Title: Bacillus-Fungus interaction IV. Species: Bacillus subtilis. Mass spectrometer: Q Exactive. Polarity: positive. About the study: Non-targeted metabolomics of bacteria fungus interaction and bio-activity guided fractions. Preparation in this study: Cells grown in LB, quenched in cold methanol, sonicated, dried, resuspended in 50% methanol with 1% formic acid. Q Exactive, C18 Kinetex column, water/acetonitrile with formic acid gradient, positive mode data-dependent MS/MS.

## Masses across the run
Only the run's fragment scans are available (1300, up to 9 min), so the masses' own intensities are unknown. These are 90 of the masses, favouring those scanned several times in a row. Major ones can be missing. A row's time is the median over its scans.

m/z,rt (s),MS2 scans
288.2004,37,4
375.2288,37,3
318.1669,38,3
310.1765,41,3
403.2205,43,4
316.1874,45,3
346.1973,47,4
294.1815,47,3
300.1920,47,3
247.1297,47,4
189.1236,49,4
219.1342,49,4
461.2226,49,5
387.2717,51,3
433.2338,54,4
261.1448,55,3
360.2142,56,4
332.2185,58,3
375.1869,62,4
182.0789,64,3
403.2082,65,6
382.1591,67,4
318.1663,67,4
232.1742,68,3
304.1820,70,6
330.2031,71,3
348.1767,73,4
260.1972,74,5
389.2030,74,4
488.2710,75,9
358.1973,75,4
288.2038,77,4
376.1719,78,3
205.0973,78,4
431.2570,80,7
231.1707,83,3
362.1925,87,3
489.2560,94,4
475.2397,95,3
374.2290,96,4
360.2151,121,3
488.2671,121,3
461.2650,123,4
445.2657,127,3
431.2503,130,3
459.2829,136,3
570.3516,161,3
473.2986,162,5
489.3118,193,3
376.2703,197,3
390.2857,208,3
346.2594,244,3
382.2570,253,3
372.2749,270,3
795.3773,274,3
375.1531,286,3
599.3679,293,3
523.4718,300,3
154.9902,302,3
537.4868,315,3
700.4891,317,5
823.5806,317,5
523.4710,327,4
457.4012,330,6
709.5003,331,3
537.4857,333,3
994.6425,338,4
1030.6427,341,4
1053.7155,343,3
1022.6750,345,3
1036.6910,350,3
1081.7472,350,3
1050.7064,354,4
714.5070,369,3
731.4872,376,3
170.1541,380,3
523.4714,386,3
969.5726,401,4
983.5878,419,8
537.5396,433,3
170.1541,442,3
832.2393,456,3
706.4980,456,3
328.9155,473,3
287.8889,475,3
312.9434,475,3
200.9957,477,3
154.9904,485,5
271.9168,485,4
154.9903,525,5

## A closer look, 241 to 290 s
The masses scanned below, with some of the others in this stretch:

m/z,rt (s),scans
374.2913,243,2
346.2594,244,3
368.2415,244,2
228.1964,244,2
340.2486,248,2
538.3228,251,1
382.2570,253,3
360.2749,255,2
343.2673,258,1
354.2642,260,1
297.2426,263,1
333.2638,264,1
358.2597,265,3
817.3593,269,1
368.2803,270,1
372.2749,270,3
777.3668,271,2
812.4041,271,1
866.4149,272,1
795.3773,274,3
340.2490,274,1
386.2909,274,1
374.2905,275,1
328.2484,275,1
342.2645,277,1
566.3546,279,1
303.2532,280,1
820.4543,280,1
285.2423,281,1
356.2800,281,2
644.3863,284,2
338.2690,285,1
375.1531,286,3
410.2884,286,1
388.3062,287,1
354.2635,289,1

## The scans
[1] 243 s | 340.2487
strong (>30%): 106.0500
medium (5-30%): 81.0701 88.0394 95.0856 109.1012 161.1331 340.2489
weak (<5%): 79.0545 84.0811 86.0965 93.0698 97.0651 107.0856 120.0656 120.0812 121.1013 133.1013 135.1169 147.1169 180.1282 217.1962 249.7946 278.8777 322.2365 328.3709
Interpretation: Level 3: related to FA 18:2 amide of serine, with -C2H4 (-28.0313 Da). (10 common, 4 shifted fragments) Formula C19H33NO4, [M+H]+. Reads as C2H4 fewer (chain two carbons shorter). Treat the relationship as a lead only.
Assigned peaks: 79.0545: C6H7+; 81.0701: C6H9+; 88.0394: C3H6NO2+; 93.0698: C7H9+; 95.0856: C7H11+; 97.0651: C6H9O+; 106.0500: C3H8NO3+; 107.0856: C8H11+; 109.1012: C8H13+; 121.1013: C9H13+; 133.1013: C10H13+; 135.1169: C10H15+; 147.1169: C11H15+ loss of C8H19NO4; 161.1331: C12H17+ loss of C7H17NO4; 217.1962: C16H25+ loss of C3H9NO4; 322.2365: C19H32NO3+ loss of H2O; 340.2489: C19H34NO4+ (precursor)

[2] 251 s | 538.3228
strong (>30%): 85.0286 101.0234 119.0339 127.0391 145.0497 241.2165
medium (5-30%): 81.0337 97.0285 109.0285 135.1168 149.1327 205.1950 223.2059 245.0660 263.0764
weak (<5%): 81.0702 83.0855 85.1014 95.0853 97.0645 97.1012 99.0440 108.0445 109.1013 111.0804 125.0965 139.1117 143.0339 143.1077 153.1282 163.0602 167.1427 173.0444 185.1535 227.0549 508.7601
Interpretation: Likely formula C25H44O11 ([M+NH4]+, ion C25H48NO11+). Estimated probability 0.99.
Assigned peaks: 81.0337: C5H5O+; 85.0286: C4H5O2+; 97.0285: C5H5O2+; 99.0440: C5H7O2+; 101.0234: C4H5O3+; 109.0285: C6H5O2+; 119.0339: C4H7O4+; 127.0391: C6H7O3+; 135.1168: C10H15+; 145.0497: C6H9O4+; 149.1327: C11H17+; 205.1950: C15H25+; 223.2059: C15H27O+; 241.2165: C15H29O2+; 245.0660: C10H13O7+; 263.0764: C10H15O8+

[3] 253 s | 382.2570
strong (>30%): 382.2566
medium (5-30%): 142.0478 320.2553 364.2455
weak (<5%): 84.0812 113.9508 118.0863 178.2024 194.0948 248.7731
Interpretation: Likely formula C19H37NO5 ([M+Na]+, ion C19H37NNaO5+). Estimated probability 0.98.
Possible structures for C19H37NO5 [M+Na]+ (probability): CCCCCCCCCCCCC(O)CC(=O)NC(C(=O)O)C(C)O (in silico) 0.15; something else 0.85
Assigned peaks: 84.0812: C5H10N+; 118.0863: C5H12NO2+; 142.0478: C4H9NNaO3+; 320.2553: C18H35NNaO2+ loss of CH2O3; 364.2455: C19H35NNaO4+ loss of H2O; 382.2566: C19H37NNaO5+ (precursor)

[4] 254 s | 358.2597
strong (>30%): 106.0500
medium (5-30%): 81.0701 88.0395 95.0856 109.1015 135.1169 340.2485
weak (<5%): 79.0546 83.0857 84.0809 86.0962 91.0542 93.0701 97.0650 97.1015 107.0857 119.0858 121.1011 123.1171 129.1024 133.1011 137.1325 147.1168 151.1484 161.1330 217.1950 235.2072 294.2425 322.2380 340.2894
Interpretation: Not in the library, but it fragments like FA 17:1 amide of serine offset by +1.9793 = +O -CH2. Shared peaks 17, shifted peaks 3. That gives C19H35NO5 ([M+H]+). The scaffold is a hypothesis.
Assigned peaks: 79.0546: C6H7+; 81.0701: C6H9+; 83.0857: C6H11+; 88.0395: C3H6NO2+; 91.0542: C7H7+; 93.0701: C7H9+; 95.0856: C7H11+; 97.0650: C6H9O+; 97.1015: C7H13+; 106.0500: C3H8NO3+; 107.0857: C8H11+; 109.1015: C8H13+; 121.1011: C9H13+; 123.1171: C9H15+; 135.1169: C10H15+; 137.1325: C10H17+; 151.1484: C11H19+; 294.2425: C18H32NO2+ loss of CH2O2 + H2O; 340.2485: C19H34NO4+ loss of H2O

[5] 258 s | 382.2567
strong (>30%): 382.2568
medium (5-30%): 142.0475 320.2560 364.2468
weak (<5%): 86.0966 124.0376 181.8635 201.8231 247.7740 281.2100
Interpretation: Likely formula C19H37NO5 ([M+Na]+, ion C19H37NNaO5+). Estimated probability 0.99.
Possible structures for C19H37NO5 [M+Na]+ (probability): CCCCCCCCCCCCC(O)CC(=O)NC(C(=O)O)C(C)O (in silico) 0.14; something else 0.86
Assigned peaks: 86.0966: C5H12N+; 124.0376: C4H7NNaO2+; 142.0475: C4H9NNaO3+; 320.2560: C18H35NNaO2+ loss of CH2O3; 364.2468: C19H35NNaO4+ loss of H2O; 382.2568: C19H37NNaO5+ (precursor)

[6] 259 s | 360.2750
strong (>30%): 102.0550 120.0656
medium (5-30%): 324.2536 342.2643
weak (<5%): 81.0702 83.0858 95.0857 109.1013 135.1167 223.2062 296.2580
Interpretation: Elutes with scan 3, and the two masses fit one molecule, C19H37NO5, as [M+Na]+ there and [M+H]+ here. So this ion is probably C19H38NO5+.
Possible structures for C19H37NO5 [M+H]+ (probability): CC(O)C(NC(=O)CCCCCCCCCCCCCCO)C(=O)O (in silico) 0.09; CCCCCCCCCCCCC(O)CC(=O)NC(C(=O)O)C(C)O (in silico) 0.05; 4-hydroxy-2-(3-hydroxypentadecanoylamino)butanoic acid, CCCCCCCCCCCCC(O)CC(=O)NC(CCO)C(=O)O (in silico) 0.03; something else 0.83
Assigned peaks: 102.0550: C4H8NO2+; 120.0656: C4H10NO3+; 324.2536: C19H34NO3+ loss of 2 H2O; 342.2643: C19H36NO4+ loss of H2O

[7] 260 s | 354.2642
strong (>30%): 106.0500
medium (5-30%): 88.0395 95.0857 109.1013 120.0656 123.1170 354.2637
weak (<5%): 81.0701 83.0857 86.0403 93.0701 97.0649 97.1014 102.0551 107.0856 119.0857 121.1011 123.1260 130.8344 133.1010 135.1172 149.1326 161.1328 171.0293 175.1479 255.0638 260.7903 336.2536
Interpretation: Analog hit: FA 19:1 amide of serine | [M+H]+ | delta -30.0470 | -C2H6. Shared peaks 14, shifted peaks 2. Likely C20H35NO4, observed as [M+H]+. Treat the relationship as a lead only.
Assigned peaks: 81.0701: C6H9+; 83.0857: C6H11+; 88.0395: C3H6NO2+; 93.0701: C7H9+; 95.0857: C7H11+; 97.0649: C6H9O+; 97.1014: C7H13+; 106.0500: C3H8NO3+; 107.0856: C8H11+; 109.1013: C8H13+; 119.0857: C9H11+; 121.1011: C9H13+; 123.1170: C9H15+; 133.1010: C10H13+; 135.1172: C10H15+; 149.1326: C11H17+; 336.2536: C20H34NO3+ loss of H2O; 354.2637: C20H36NO4+ (precursor)

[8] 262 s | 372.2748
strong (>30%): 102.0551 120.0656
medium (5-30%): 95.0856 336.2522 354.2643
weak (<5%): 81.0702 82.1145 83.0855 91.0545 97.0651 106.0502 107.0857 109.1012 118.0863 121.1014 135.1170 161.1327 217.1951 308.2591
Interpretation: Likely formula C20H37NO5 ([M+H]+, ion C20H38NO5+). Estimated probability 0.99.
Possible structures for C20H37NO5 [M+H]+ (probability): CCCCCCCCC(=O)CCCCCCC(=O)NC(C(=O)O)C(C)O (in silico) 0.05; something else 0.95
Assigned peaks: 81.0702: C6H9+; 95.0856: C7H11+; 102.0551: C4H8NO2+; 109.1012: C8H13+; 120.0656: C4H10NO3+; 121.1014: C9H13+; 161.1327: C12H17+; 336.2522: C20H34NO3+ loss of 2 H2O; 354.2643: C20H36NO4+ loss of H2O

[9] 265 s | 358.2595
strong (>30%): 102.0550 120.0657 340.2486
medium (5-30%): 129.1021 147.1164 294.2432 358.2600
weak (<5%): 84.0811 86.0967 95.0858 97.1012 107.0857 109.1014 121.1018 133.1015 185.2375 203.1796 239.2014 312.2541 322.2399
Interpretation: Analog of Thr-C15:0 (CCCCCCCCCCCCCCC(=O)NC(C(=O)O)C(C)O); mass difference +13.9793, +O -H2. 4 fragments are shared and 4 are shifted. Ion C19H36NO5+, neutral C19H35NO5. Most simply CH2 oxidized to a carbonyl, position undetermined. Treat the relationship as a lead only.
Assigned peaks: 95.0858: C7H11+; 97.1012: C7H13+; 102.0550: C4H8NO2+; 109.1014: C8H13+; 120.0657: C4H10NO3+; 239.2014: C15H27O2+ loss of C4H9NO3; 294.2432: C18H32NO2+ loss of CH2O2 + H2O; 340.2486: C19H34NO4+ loss of H2O; 358.2600: C19H36NO5+ (precursor)

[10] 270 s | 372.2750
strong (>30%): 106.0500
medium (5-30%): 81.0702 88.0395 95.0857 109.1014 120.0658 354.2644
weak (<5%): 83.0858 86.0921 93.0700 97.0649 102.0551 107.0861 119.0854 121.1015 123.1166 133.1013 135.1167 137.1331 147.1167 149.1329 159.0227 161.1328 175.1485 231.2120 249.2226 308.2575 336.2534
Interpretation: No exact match. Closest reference: FA 17:1 amide of serine ([M+H]+ 356.2795), shifted by +15.9949 (+O). (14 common, 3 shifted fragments) Ion C20H38NO5+, neutral C20H37NO5. Probably an extra oxygen (hydroxylated or oxidized form); the site is not known. The formula is firmer than the structure.
Assigned peaks: 81.0702: C6H9+; 83.0858: C6H11+; 88.0395: C3H6NO2+; 93.0700: C7H9+; 95.0857: C7H11+; 97.0649: C6H9O+; 106.0500: C3H8NO3+; 107.0861: C8H11+; 109.1014: C8H13+; 121.1015: C9H13+; 123.1166: C9H15+; 135.1167: C10H15+; 137.1331: C10H17+; 149.1329: C11H17+; 249.2226: C17H29O+ loss of C3H9NO4; 308.2575: C19H34NO2+ loss of CH2O2 + H2O; 354.2644: C20H36NO4+ loss of H2O

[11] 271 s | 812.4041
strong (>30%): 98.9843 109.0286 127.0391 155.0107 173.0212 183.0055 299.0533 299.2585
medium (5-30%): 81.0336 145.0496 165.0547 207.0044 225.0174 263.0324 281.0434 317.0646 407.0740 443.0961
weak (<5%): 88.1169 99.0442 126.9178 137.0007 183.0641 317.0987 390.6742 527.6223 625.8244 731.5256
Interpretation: Best ion formula, uncertain: C33H67NO19P+. Estimated probability 0.51.
Possible structures for C33H63O19P [M+NH4]+ (probability): CCC(C)CCCCCCCCCCC(=O)OCC(O)COP(=O)(O)OCC(O)COC1OC(COC2OC(CO)C(O)C(O)C2O)C(O)C(O)C1O 0.16; something else 0.84
Assigned peaks: 81.0336: C5H5O+; 98.9843: H4O4P+; 99.0442: C5H7O2+; 109.0286: C6H5O2+; 127.0391: C6H7O3+; 137.0007: C3H6O4P+; 145.0496: C6H9O4+; 155.0107: C3H8O5P+; 165.0547: C9H9O3+; 173.0212: C3H10O6P+; 183.0055: C4H8O6P+; 207.0044: C6H8O6P+; 263.0324: C9H12O7P+; 299.0533: C9H16O9P+; 299.2585: C18H35O3+; 317.0987: C10H22O9P+; 407.0740: C15H20O11P+

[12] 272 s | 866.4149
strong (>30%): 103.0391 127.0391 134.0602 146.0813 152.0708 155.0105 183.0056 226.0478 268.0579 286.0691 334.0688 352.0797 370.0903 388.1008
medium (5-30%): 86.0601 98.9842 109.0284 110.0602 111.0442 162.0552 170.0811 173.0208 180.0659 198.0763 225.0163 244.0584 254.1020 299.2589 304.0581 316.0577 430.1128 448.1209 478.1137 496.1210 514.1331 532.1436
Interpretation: Small ions: 152.0708 C8H10NO2+, 146.0813 C6H12NO3+, 127.0391 C6H7O3+, 111.0442 C6H7O2+, 110.0602 C6H8NO+, 103.0391 C4H7O3+, 86.0601 C4H8NO+. Formula: undetermined. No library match.

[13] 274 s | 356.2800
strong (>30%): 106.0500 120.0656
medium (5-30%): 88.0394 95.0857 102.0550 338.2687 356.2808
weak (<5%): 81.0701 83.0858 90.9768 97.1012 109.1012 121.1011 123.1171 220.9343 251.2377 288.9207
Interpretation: [M+H]+ of FA 17:1 amide of serine, C20H37NO4. Estimated probability 0.94.
Assigned peaks: 81.0701: C6H9+; 88.0394: C3H6NO2+; 95.0857: C7H11+; 102.0550: C4H8NO2+; 106.0500: C3H8NO3+; 120.0656: C4H10NO3+; 338.2687: C20H36NO3+ loss of H2O; 356.2808: C20H38NO4+ (precursor)

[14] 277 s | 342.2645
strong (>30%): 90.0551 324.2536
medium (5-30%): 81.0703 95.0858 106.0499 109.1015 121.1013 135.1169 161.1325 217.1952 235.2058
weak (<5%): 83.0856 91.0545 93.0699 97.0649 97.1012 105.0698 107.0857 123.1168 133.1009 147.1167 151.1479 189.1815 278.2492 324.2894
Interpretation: The ion is C19H36NO4+. Estimated probability 1.00.
Assigned peaks: 81.0703: C6H9+; 90.0551: C3H8NO2+; 93.0699: C7H9+; 95.0858: C7H11+; 106.0499: C3H8NO3+; 107.0857: C8H11+; 109.1015: C8H13+; 121.1013: C9H13+; 135.1169: C10H15+; 161.1325: C12H17+; 217.1952: C16H25+; 235.2058: C16H27O+ loss of C3H9NO3; 278.2492: C18H32NO+ loss of CH2O2 + H2O; 324.2536: C19H34NO3+ loss of H2O

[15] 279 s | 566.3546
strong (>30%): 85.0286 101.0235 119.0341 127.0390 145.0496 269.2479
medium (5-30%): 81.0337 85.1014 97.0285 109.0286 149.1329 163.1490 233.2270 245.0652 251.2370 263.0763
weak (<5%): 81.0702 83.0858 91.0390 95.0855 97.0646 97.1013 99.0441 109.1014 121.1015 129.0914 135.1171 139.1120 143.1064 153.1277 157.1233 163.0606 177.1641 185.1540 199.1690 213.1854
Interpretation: Likely formula C27H48O11 ([M+NH4]+, ion C27H52NO11+). Estimated probability 0.99. Class: Saccharolipids.
Assigned peaks: 81.0337: C5H5O+; 81.0702: C6H9+; 85.0286: C4H5O2+; 85.1014: C6H13+; 97.0285: C5H5O2+; 101.0235: C4H5O3+; 109.0286: C6H5O2+; 119.0341: C4H7O4+; 127.0390: C6H7O3+; 135.1171: C10H15+; 145.0496: C6H9O4+; 149.1329: C11H17+; 153.1277: C10H17O+; 163.0606: C6H11O5+; 163.1490: C12H19+; 233.2270: C17H29+; 245.0652: C10H13O7+; 251.2370: C17H31O+; 263.0763: C10H15O8+; 269.2479: C17H33O2+

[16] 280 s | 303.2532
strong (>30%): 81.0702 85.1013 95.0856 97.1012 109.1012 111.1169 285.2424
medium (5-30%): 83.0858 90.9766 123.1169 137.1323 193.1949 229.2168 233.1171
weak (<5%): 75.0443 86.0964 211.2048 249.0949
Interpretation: Level 3: C17H34O4 | [M+H]+ | MG 14:0 or isomer. Branching and the place of the chain on the backbone are not determined.
Assigned peaks: 75.0443: C3H7O2+; 81.0702: C6H9+; 83.0858: C6H11+; 85.1013: C6H13+; 95.0856: C7H11+; 97.1012: C7H13+; 109.1012: C8H13+; 111.1169: C8H15+ loss of C9H20O4; 123.1169: C9H15+; 137.1323: C10H17+; 193.1949: C14H25+; 211.2048: C14H27O+ loss of C3H8O3; 229.2168: C14H29O2+ loss of C3H6O2; 285.2424: C17H33O3+ loss of H2O

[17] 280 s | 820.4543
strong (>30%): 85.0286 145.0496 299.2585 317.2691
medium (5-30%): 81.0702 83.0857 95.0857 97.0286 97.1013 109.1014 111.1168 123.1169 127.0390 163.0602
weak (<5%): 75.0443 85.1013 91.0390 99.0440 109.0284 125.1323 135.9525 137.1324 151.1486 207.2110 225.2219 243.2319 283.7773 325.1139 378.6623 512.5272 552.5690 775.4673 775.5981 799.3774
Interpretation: Best ion formula, uncertain: C36H70NO19+. Estimated probability 0.69.
Assigned peaks: 81.0702: C6H9+; 83.0857: C6H11+; 85.0286: C4H5O2+; 95.0857: C7H11+; 97.0286: C5H5O2+; 97.1013: C7H13+; 109.0284: C6H5O2+; 109.1014: C8H13+; 111.1168: C8H15+; 123.1169: C9H15+; 125.1323: C9H17+; 127.0390: C6H7O3+; 137.1324: C10H17+; 145.0496: C6H9O4+; 163.0602: C6H11O5+; 207.2110: C15H27+; 299.2585: C18H35O3+; 317.2691: C18H37O4+

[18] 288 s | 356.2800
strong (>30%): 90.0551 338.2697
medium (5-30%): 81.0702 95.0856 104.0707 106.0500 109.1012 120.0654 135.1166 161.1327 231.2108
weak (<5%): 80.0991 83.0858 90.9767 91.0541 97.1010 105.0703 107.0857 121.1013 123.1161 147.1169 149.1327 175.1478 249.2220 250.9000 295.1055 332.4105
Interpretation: Likely formula C20H37NO4 ([M+H]+, ion C20H38NO4+). Estimated probability 0.97.
Assigned peaks: 81.0702: C6H9+; 90.0551: C3H8NO2+; 95.0856: C7H11+; 104.0707: C4H10NO2+; 106.0500: C3H8NO3+; 107.0857: C8H11+; 109.1012: C8H13+; 120.0654: C4H10NO3+; 121.1013: C9H13+; 135.1166: C10H15+; 161.1327: C12H17+; 231.2108: C17H27+; 249.2220: C17H29O+ loss of C3H9NO3; 338.2697: C20H36NO3+ loss of H2O

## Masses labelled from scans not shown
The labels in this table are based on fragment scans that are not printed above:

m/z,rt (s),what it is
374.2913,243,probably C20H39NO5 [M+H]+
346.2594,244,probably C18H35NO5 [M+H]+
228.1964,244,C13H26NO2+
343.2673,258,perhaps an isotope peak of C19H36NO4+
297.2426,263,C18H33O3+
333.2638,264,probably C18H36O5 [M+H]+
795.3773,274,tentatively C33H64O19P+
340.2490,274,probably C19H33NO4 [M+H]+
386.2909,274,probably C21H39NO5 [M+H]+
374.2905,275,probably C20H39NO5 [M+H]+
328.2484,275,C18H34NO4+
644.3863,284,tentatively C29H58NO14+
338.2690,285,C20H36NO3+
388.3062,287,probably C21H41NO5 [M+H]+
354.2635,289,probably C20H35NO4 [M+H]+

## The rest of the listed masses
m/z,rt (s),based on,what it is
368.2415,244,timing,probably [M+Na]+ of the molecule that gives 346.2594 (C18H35NO5)
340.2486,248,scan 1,probably C19H33NO4 [M+H]+
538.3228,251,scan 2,probably C25H44O11 [M+NH4]+
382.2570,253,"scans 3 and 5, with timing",probably [M+Na]+ of the molecule that gives 360.2749 (C19H37NO5)
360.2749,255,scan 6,probably C19H37NO5 [M+H]+
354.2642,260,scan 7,probably C20H35NO4 [M+H]+
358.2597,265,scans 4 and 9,probably C19H35NO5 [M+H]+
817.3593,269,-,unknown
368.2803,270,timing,probably [M+H-H2O]+ of the molecule that gives 386.2909 (C21H39NO5)
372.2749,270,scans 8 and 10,probably C20H37NO5 [M+H]+
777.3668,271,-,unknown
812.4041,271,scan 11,tentatively C33H67NO19P+
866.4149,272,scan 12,unknown
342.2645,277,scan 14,C19H36NO4+
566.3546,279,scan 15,probably C27H48O11 [M+NH4]+
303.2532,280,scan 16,"tentatively MG 14:0 or an isomer, C17H34O4 [M+H]+"
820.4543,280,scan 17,tentatively C36H70NO19+
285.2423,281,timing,probably [M+H-H2O]+ of the molecule that gives 303.2532 (tentatively MG 14:0 or an isomer)
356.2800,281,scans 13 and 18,"FA 17:1 amide of serine, C20H37NO4 [M+H]+"
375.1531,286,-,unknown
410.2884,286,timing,probably [M+Na]+ of the molecule that gives 388.3062 (C21H41NO5)

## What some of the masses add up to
- At 244 s, 2 masses probably come from one molecule, C18H35NO5: 346.2594 [M+H]+ and 368.2415 [M+Na]+.
- At 255 s, 2 masses probably come from one molecule, C19H37NO5: 360.2749 [M+H]+ and 382.2570 [M+Na]+.
- At 274 s, 2 masses probably come from one molecule, C21H39NO5: 386.2909 [M+H]+ and 368.2803 [M+H-H2O]+.
- At 280 s, 2 masses probably come from one molecule, tentatively MG 14:0 or an isomer (C17H34O4): 303.2532 [M+H]+ and 285.2423 [M+H-H2O]+.
- At 287 s, 2 masses probably come from one molecule, C21H41NO5: 388.3062 [M+H]+ and 410.2884 [M+Na]+.